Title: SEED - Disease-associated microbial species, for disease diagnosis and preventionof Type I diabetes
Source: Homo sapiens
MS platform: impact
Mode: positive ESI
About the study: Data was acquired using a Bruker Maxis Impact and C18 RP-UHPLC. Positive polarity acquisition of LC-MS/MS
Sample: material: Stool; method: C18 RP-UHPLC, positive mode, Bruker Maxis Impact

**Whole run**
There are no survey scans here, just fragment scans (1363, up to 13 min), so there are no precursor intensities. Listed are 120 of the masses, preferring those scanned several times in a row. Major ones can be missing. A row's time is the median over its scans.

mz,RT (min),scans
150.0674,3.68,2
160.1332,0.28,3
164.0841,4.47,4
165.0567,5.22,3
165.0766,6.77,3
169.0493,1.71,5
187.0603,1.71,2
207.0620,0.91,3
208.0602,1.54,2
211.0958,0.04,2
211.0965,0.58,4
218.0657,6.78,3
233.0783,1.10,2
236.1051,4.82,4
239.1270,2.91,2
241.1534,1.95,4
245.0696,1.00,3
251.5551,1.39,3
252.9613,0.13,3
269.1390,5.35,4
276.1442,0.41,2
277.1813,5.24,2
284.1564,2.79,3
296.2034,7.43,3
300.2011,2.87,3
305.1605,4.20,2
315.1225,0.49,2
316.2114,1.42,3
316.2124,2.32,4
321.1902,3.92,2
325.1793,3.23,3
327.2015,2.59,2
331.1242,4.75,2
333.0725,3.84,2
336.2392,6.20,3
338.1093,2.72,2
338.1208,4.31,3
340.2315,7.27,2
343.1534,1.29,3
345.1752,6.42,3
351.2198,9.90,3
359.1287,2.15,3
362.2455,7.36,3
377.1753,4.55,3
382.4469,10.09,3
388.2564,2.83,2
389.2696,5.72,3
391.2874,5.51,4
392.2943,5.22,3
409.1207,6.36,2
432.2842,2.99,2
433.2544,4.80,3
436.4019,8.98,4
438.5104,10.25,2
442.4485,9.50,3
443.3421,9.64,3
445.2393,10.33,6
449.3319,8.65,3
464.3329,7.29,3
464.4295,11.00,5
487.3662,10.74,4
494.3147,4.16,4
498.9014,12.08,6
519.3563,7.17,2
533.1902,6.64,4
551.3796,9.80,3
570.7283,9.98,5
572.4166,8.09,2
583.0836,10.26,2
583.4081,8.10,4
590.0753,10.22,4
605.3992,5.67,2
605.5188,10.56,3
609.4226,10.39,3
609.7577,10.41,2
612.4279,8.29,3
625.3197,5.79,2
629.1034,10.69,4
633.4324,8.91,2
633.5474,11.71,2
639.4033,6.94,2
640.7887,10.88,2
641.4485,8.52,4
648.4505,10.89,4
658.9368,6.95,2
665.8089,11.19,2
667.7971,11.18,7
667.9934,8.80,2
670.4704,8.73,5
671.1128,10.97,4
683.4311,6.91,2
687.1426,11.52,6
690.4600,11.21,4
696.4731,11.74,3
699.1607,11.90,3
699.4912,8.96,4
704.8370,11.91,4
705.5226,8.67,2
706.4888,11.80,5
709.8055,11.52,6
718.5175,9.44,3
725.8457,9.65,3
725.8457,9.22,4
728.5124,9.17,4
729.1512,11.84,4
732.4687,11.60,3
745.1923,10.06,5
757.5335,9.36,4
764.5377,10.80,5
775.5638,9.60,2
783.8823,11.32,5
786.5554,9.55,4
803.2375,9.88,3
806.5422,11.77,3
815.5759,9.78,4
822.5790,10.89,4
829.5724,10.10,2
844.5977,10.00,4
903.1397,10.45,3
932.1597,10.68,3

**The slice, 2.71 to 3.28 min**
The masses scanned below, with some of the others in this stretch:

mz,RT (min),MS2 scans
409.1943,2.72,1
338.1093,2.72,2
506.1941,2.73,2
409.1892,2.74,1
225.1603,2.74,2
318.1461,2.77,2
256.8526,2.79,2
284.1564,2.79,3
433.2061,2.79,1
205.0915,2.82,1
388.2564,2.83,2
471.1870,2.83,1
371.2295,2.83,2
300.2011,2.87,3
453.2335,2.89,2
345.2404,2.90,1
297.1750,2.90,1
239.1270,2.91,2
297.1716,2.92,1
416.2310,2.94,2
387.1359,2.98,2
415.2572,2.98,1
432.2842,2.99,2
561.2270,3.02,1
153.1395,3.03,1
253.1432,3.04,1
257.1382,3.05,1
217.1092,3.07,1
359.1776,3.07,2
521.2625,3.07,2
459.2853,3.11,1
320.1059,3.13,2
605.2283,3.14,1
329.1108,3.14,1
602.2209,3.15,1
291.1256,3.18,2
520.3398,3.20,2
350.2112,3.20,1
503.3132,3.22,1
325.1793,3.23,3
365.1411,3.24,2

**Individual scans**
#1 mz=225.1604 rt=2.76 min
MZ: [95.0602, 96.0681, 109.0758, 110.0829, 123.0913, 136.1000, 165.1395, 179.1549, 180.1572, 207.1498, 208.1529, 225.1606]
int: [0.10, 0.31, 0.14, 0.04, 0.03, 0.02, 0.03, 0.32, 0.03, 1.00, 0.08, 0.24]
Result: [M+H]+ of C12H20N2O2; best candidate, uncertain: 8-(1-methylimidazol-2-yl)octanoic acid, Cn1ccnc1CCCCCCCC(=O)O. Confidence 0.50.
Assigned peaks:
  225.1606: precursor
  207.1498: C12H19N2O+ (loss of H2O)
  179.1549: C11H19N2+ (loss of CH2O2)
  109.0758: C6H9N2+
  95.0602: C5H7N2+
Structure candidates for C12H20N2O2 [M+H]+, most likely first:
  8-(1-methylimidazol-2-yl)octanoic acid, Cn1ccnc1CCCCCCCC(=O)O 0.50
  something else 0.50

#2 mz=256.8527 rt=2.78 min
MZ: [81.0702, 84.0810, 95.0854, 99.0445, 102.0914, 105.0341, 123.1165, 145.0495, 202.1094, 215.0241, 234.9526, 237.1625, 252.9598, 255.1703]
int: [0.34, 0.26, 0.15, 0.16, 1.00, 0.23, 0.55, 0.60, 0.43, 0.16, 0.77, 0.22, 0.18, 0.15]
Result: No confident formula. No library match.

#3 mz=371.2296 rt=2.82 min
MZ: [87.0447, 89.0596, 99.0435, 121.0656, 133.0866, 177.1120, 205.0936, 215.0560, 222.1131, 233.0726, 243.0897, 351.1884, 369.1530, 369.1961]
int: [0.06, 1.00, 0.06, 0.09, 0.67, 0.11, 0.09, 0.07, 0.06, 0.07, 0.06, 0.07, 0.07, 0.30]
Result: [M+H]+ of C16H34O9; best candidate, uncertain: Octaethylene glycol, OCCOCCOCCOCCOCCOCCOCCOCCO. A better scan would help confirm this. Confidence 0.64.
Assigned peaks:
  177.1120: C8H17O4+
  133.0866: C6H13O3+
  121.0656: C8H9O+
  99.0435: C5H7O2+
  89.0596: C4H9O2+
  87.0447: C4H7O2+
Structure candidates for C16H34O9 [M+H]+, most likely first:
  Octaethylene glycol, OCCOCCOCCOCCOCCOCCOCCOCCO 0.64
  something else 0.36

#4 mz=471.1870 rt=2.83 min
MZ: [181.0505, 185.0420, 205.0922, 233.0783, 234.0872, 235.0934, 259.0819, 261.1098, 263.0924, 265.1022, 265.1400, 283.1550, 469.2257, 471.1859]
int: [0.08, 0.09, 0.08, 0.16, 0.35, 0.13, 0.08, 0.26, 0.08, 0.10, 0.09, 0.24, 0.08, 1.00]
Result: Likely formula C20H32O11 ([M+Na]+, ion C20H32NaO11+). A better scan would help confirm this. Confidence 0.93.
Assigned peaks:
  471.1859: precursor
  283.1550: C15H23O5+
  265.1022: C12H18NaO5+
  261.1098: C13H18NaO4+
  259.0819: C11H15O7+
  181.0505: C9H9O4+
Structure candidates for C20H32O11 [M+Na]+, most likely first:
  COc1cc(CCCO)cc(OC)c1OC(CO)COC1OC(CO)C(O)C(O)C1O (in silico) 0.15
  COc1cc(OC(CO)COC2OC(CO)C(O)C(O)C2O)c(OC)cc1CCCO 0.08
  something else 0.77

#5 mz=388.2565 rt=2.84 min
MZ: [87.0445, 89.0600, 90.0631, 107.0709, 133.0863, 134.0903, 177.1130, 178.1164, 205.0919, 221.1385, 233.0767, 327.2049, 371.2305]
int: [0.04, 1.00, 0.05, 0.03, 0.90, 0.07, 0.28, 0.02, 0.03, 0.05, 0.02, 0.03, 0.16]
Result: Appears at about the same time as scan 3, and the two masses fit one molecule, C16H34O9, as [M+H]+ there and [M+NH4]+ here. Likely Octaethylene glycol, OCCOCCOCCOCCOCCOCCOCCOCCO (C16H34O9, [M+NH4]+). Confidence 0.89.
Assigned peaks:
  371.2305: C16H35O9+ (loss of NH3)
  177.1130: C8H17O4+
  133.0863: C6H13O3+
  89.0600: C4H9O2+
Structure candidates for C16H34O9 [M+NH4]+, most likely first:
  Octaethylene glycol, OCCOCCOCCOCCOCCOCCOCCOCCO 0.89
  something else 0.11

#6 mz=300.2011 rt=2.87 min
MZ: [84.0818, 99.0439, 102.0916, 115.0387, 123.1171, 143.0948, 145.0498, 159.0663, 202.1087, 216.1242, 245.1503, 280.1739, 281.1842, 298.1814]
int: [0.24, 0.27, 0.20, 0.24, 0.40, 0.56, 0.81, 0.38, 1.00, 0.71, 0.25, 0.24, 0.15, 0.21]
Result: Low-mass fragments fit 84.0818 C5H10N+. Possible markers: 84.0818 (lysine or pipecolate immonium). No confident formula. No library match.

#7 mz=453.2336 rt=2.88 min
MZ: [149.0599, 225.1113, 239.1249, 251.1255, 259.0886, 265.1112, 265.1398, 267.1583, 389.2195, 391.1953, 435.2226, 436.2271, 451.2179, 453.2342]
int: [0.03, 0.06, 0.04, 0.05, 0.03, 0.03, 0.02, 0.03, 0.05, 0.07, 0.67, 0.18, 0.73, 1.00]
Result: Precursor loses H2O to 435.2226. Candidate ion formulas, none certain: C25H30FN4O3+ 0.10. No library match.

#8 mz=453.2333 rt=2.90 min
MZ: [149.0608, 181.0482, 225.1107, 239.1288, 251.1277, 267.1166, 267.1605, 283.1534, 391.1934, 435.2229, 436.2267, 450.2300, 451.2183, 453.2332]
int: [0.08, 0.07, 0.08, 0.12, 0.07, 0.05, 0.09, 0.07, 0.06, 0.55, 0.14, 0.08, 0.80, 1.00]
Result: Precursor loses H2O to 435.2229. Candidate ion formulas, none certain: C21H33N4O7+ 0.22. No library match.

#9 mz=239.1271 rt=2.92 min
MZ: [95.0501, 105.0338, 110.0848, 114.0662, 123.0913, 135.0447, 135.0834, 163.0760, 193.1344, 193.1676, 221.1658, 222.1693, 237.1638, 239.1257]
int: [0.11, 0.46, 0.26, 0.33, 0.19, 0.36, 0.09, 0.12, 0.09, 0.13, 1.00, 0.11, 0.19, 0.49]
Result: Ion formula probably C13H19O4+. A better scan would help confirm this.

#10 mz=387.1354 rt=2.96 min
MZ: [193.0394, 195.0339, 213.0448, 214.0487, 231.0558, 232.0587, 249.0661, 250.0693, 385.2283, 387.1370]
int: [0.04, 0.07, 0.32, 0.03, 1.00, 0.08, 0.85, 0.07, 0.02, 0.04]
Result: Candidate ion formulas, none certain: C20H20FN2O5+ 0.10. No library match.

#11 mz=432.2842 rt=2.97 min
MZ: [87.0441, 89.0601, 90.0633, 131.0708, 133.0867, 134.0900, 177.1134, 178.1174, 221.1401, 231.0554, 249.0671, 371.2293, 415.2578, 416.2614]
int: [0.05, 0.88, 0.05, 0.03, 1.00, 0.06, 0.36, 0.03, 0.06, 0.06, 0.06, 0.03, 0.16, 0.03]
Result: Likely Nonaethylene glycol, OCCOCCOCCOCCOCCOCCOCCOCCOCCO (C18H38O10, [M+NH4]+). Confidence 0.87.
Assigned peaks:
  415.2578: C18H39O10+ (loss of NH3)
  177.1134: C8H17O4+
  133.0867: C6H13O3+
  89.0601: C4H9O2+
  87.0441: C4H7O2+
Structure candidates for C18H38O10 [M+NH4]+, most likely first:
  Nonaethylene glycol, OCCOCCOCCOCCOCCOCCOCCOCCOCCO 0.87
  something else 0.13

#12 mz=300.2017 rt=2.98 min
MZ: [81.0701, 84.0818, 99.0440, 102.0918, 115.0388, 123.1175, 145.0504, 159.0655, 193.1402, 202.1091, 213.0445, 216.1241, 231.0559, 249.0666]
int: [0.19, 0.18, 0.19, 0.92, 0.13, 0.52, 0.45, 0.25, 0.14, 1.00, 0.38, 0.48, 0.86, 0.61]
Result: Low-mass fragments fit 123.1175 C9H15+, 84.0818 C5H10N+. Possible markers: 84.0818 (lysine or pipecolate immonium). No confident formula. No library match.

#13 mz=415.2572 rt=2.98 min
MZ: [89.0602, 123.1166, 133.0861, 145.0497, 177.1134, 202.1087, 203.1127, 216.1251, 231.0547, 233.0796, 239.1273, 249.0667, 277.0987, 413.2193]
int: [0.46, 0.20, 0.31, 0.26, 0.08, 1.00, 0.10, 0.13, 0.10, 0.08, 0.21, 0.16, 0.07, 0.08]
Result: Appears at about the same time as scan 11, and the two masses fit one molecule, C18H38O10, as [M+NH4]+ there and [M+H]+ here. The ion is then C18H39O10+.

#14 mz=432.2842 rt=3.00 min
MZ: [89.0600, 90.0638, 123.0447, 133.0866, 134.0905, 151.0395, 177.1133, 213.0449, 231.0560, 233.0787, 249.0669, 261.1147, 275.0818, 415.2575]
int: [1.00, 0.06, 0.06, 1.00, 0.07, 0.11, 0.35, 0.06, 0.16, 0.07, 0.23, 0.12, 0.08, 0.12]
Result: Likely Nonaethylene glycol, OCCOCCOCCOCCOCCOCCOCCOCCOCCO (C18H38O10, [M+NH4]+). Confidence 0.86. Likely class: Organooxygen compounds.
Assigned peaks:
  415.2575: C18H39O10+ (loss of NH3)
  177.1133: C8H17O4+
  151.0395: C8H7O3+
  133.0866: C6H13O3+
  123.0447: C7H7O2+
  89.0600: C4H9O2+
Structure candidates for C18H38O10 [M+NH4]+, most likely first:
  Nonaethylene glycol, OCCOCCOCCOCCOCCOCCOCCOCCOCCO 0.86
  something else 0.14

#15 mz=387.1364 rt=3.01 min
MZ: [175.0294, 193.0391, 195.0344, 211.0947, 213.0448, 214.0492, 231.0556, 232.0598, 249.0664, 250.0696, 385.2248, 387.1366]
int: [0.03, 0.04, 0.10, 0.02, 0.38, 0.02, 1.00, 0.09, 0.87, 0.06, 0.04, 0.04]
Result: Likely metal adduct ion. Confidence 0.60.

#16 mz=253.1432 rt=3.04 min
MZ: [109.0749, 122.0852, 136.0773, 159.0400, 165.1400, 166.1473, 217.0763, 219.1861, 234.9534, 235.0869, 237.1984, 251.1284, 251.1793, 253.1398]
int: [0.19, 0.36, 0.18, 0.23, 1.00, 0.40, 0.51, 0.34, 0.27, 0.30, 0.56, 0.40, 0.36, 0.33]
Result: No confident formula. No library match.

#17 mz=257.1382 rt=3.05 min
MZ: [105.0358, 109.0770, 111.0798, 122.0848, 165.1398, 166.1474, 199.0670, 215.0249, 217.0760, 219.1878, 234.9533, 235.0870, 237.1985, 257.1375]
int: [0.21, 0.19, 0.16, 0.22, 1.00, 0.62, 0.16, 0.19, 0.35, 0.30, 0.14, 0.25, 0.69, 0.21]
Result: Precursor loses C6H10O4 to 111.0798. Low-mass fragments fit 165.1398 C10H17N2+, 109.0770 C6H9N2+. No confident formula. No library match.

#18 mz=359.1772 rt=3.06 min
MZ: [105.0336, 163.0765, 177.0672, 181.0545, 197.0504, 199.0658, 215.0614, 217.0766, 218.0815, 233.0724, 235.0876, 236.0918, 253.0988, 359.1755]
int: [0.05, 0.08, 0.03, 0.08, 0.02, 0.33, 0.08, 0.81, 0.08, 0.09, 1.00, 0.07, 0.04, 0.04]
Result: Candidate ion formulas, none certain: C20H24FN2O3+ 0.17. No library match.

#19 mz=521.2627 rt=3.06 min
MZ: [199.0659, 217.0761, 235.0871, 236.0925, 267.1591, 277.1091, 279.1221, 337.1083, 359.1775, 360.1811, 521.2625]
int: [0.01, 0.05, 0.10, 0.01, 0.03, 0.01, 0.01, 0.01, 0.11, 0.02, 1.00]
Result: Ion formula probably C22H42NaO12+. This ion alone may not settle the call.

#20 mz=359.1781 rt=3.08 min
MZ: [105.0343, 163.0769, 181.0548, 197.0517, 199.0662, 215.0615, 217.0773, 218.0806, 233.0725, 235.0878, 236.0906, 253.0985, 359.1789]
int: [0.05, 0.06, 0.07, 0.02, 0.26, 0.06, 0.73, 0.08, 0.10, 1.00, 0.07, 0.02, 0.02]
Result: Candidate ion formulas, none certain: C20H24FN2O3+ 0.15. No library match.

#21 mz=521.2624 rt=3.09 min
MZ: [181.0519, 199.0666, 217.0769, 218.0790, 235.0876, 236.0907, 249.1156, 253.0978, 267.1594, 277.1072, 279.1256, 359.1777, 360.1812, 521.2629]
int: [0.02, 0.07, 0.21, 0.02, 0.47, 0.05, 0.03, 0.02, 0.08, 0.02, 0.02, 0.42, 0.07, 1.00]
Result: Ion formula probably C22H42NaO12+. This ion alone may not settle the call. Much of the strong signal is not assigned to this ion.

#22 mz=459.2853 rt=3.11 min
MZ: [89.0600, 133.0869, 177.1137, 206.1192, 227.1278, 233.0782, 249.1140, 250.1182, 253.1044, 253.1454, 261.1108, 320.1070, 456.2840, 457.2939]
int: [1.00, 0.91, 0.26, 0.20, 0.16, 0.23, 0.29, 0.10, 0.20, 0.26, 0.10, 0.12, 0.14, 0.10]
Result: Likely decaethylene glycol, OCCOCCOCCOCCOCCOCCOCCOCCOCCOCCO (C20H42O11, [M+H]+). A better scan would help confirm this. Confidence 0.74.
Assigned peaks:
  249.1140: C14H17O4+
  233.0782: C13H13O4+
  227.1278: C12H19O4+
  177.1137: C8H17O4+
  133.0869: C6H13O3+
  89.0600: C4H9O2+
Structure candidates for C20H42O11 [M+H]+, most likely first:
  decaethylene glycol, OCCOCCOCCOCCOCCOCCOCCOCCOCCOCCO 0.74
  something else 0.26

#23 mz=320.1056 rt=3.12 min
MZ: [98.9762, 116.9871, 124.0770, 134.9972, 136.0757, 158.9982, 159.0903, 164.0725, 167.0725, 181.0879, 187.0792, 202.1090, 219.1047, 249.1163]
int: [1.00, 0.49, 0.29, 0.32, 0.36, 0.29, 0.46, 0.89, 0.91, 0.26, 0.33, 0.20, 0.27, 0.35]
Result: Reads as calcium adduct ion (CaC14H20N2O4+). Confidence 0.56.

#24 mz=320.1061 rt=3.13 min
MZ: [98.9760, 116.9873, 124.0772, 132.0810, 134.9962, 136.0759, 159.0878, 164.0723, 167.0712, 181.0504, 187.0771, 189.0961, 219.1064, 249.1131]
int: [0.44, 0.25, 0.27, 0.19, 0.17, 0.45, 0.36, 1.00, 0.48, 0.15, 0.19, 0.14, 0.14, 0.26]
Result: Reads as calcium adduct ion (CaC14H20N2O4+). Confidence 0.56.

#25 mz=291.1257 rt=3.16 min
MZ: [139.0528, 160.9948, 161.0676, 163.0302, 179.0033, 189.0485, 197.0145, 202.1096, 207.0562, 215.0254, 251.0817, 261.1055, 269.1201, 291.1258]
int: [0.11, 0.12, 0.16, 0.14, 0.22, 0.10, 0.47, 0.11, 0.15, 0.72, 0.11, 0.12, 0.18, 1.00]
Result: No confident formula. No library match.

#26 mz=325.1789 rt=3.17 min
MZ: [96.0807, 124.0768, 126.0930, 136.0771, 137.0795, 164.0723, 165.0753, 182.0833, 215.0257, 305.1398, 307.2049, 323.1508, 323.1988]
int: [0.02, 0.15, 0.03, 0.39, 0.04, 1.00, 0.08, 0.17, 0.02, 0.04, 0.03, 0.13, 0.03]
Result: Candidate ion formulas, none certain: C13H29N2O5S+ 0.10. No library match.

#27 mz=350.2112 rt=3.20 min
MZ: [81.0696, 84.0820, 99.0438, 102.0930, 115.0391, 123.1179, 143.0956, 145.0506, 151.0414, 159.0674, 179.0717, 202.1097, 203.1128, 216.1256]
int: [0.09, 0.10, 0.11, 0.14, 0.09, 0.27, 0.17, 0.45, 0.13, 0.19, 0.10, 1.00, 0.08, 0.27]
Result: Low-mass fragments fit 123.1179 C9H15+, 102.0930 C5H12NO+, 84.0820 C5H10N+. Candidate ion formulas, none certain: C16H33NO5P+ 0.28. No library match.

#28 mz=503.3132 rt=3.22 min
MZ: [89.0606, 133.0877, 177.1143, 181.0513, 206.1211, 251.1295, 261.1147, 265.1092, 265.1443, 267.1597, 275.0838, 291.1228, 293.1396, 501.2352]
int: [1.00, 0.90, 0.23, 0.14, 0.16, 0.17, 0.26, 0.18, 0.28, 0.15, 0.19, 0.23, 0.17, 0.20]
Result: The ion is C22H47O12+. A better scan would help confirm this.

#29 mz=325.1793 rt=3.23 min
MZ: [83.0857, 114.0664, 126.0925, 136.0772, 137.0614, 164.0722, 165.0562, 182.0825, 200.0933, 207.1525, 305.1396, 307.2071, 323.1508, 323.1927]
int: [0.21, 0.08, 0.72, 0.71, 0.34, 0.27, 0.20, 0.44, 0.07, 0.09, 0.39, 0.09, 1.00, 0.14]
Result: Ion formula probably C16H25N2O5+. This spectrum alone may not be enough to confirm it. Confidence 0.58.
Assigned peaks:
  200.0933: C9H14NO4+
  182.0825: C9H12NO3+
  165.0562: C9H9O3+
  164.0722: C9H10NO2+
  137.0614: C8H9O2+
  136.0772: C8H10NO+
  126.0925: C7H12NO+
  83.0857: C6H11+

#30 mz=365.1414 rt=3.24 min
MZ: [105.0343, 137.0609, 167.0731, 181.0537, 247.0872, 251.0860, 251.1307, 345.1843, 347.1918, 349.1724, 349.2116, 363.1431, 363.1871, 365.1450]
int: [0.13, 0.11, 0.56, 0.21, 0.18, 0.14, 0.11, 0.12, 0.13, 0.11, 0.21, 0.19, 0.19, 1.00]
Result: No confident formula. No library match.

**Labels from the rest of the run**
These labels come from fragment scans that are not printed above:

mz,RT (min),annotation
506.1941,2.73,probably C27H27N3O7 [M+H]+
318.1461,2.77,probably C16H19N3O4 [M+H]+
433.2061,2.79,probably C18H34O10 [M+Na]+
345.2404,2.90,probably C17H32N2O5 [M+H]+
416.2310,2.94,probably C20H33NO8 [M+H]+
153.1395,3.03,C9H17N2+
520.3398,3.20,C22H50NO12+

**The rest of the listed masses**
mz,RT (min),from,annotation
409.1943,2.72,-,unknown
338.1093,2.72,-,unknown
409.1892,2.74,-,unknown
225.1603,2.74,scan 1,"tentatively 8-(1-methylimidazol-2-yl)octanoic acid, C12H20N2O2 [M+H]+"
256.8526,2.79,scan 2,unknown
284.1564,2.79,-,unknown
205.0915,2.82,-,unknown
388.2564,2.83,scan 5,"likely Octaethylene glycol, C16H34O9 [M+NH4]+, usually a lab contaminant"
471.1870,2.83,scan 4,probably C20H32O11 [M+Na]+
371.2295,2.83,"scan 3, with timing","probably [M+H]+ of the molecule that gives 388.2564 (likely Octaethylene glycol), usually a lab contaminant"
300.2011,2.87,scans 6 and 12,unknown
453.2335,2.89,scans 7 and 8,unknown
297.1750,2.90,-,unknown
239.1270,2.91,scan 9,tentatively C13H19O4+
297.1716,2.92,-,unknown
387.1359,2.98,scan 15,probably a metal adduct ion
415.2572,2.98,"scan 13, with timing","probably [M+H]+ of the molecule that gives 432.2842 (likely Nonaethylene glycol), usually a lab contaminant"
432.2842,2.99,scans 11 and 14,"likely Nonaethylene glycol, C18H38O10 [M+NH4]+, usually a lab contaminant"
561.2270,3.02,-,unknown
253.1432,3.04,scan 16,unknown
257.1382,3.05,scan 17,unknown
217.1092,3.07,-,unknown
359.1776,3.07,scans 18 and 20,unknown
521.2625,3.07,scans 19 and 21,tentatively C22H42NaO12+
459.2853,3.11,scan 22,"likely decaethylene glycol, C20H42O11 [M+H]+, usually a lab contaminant"
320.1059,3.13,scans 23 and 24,probably a calcium adduct ion
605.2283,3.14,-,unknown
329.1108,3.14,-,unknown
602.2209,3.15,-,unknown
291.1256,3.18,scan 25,unknown
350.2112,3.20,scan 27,unknown
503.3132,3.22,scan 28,"probably C22H47O12+, in a PEG-type series, so probably a contaminant"
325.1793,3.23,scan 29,tentatively C16H25N2O5+
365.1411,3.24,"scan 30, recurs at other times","unknown (perhaps background, or a peak's tail)"

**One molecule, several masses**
- At 2.83 min, 2 masses probably come from one molecule, likely Octaethylene glycol (C16H34O9), usually a lab contaminant: 388.2564 [M+NH4]+ and 371.2295 [M+H]+.
- At 2.99 min, 2 masses probably come from one molecule, likely Nonaethylene glycol (C18H38O10), usually a lab contaminant: 432.2842 [M+NH4]+ and 415.2572 [M+H]+.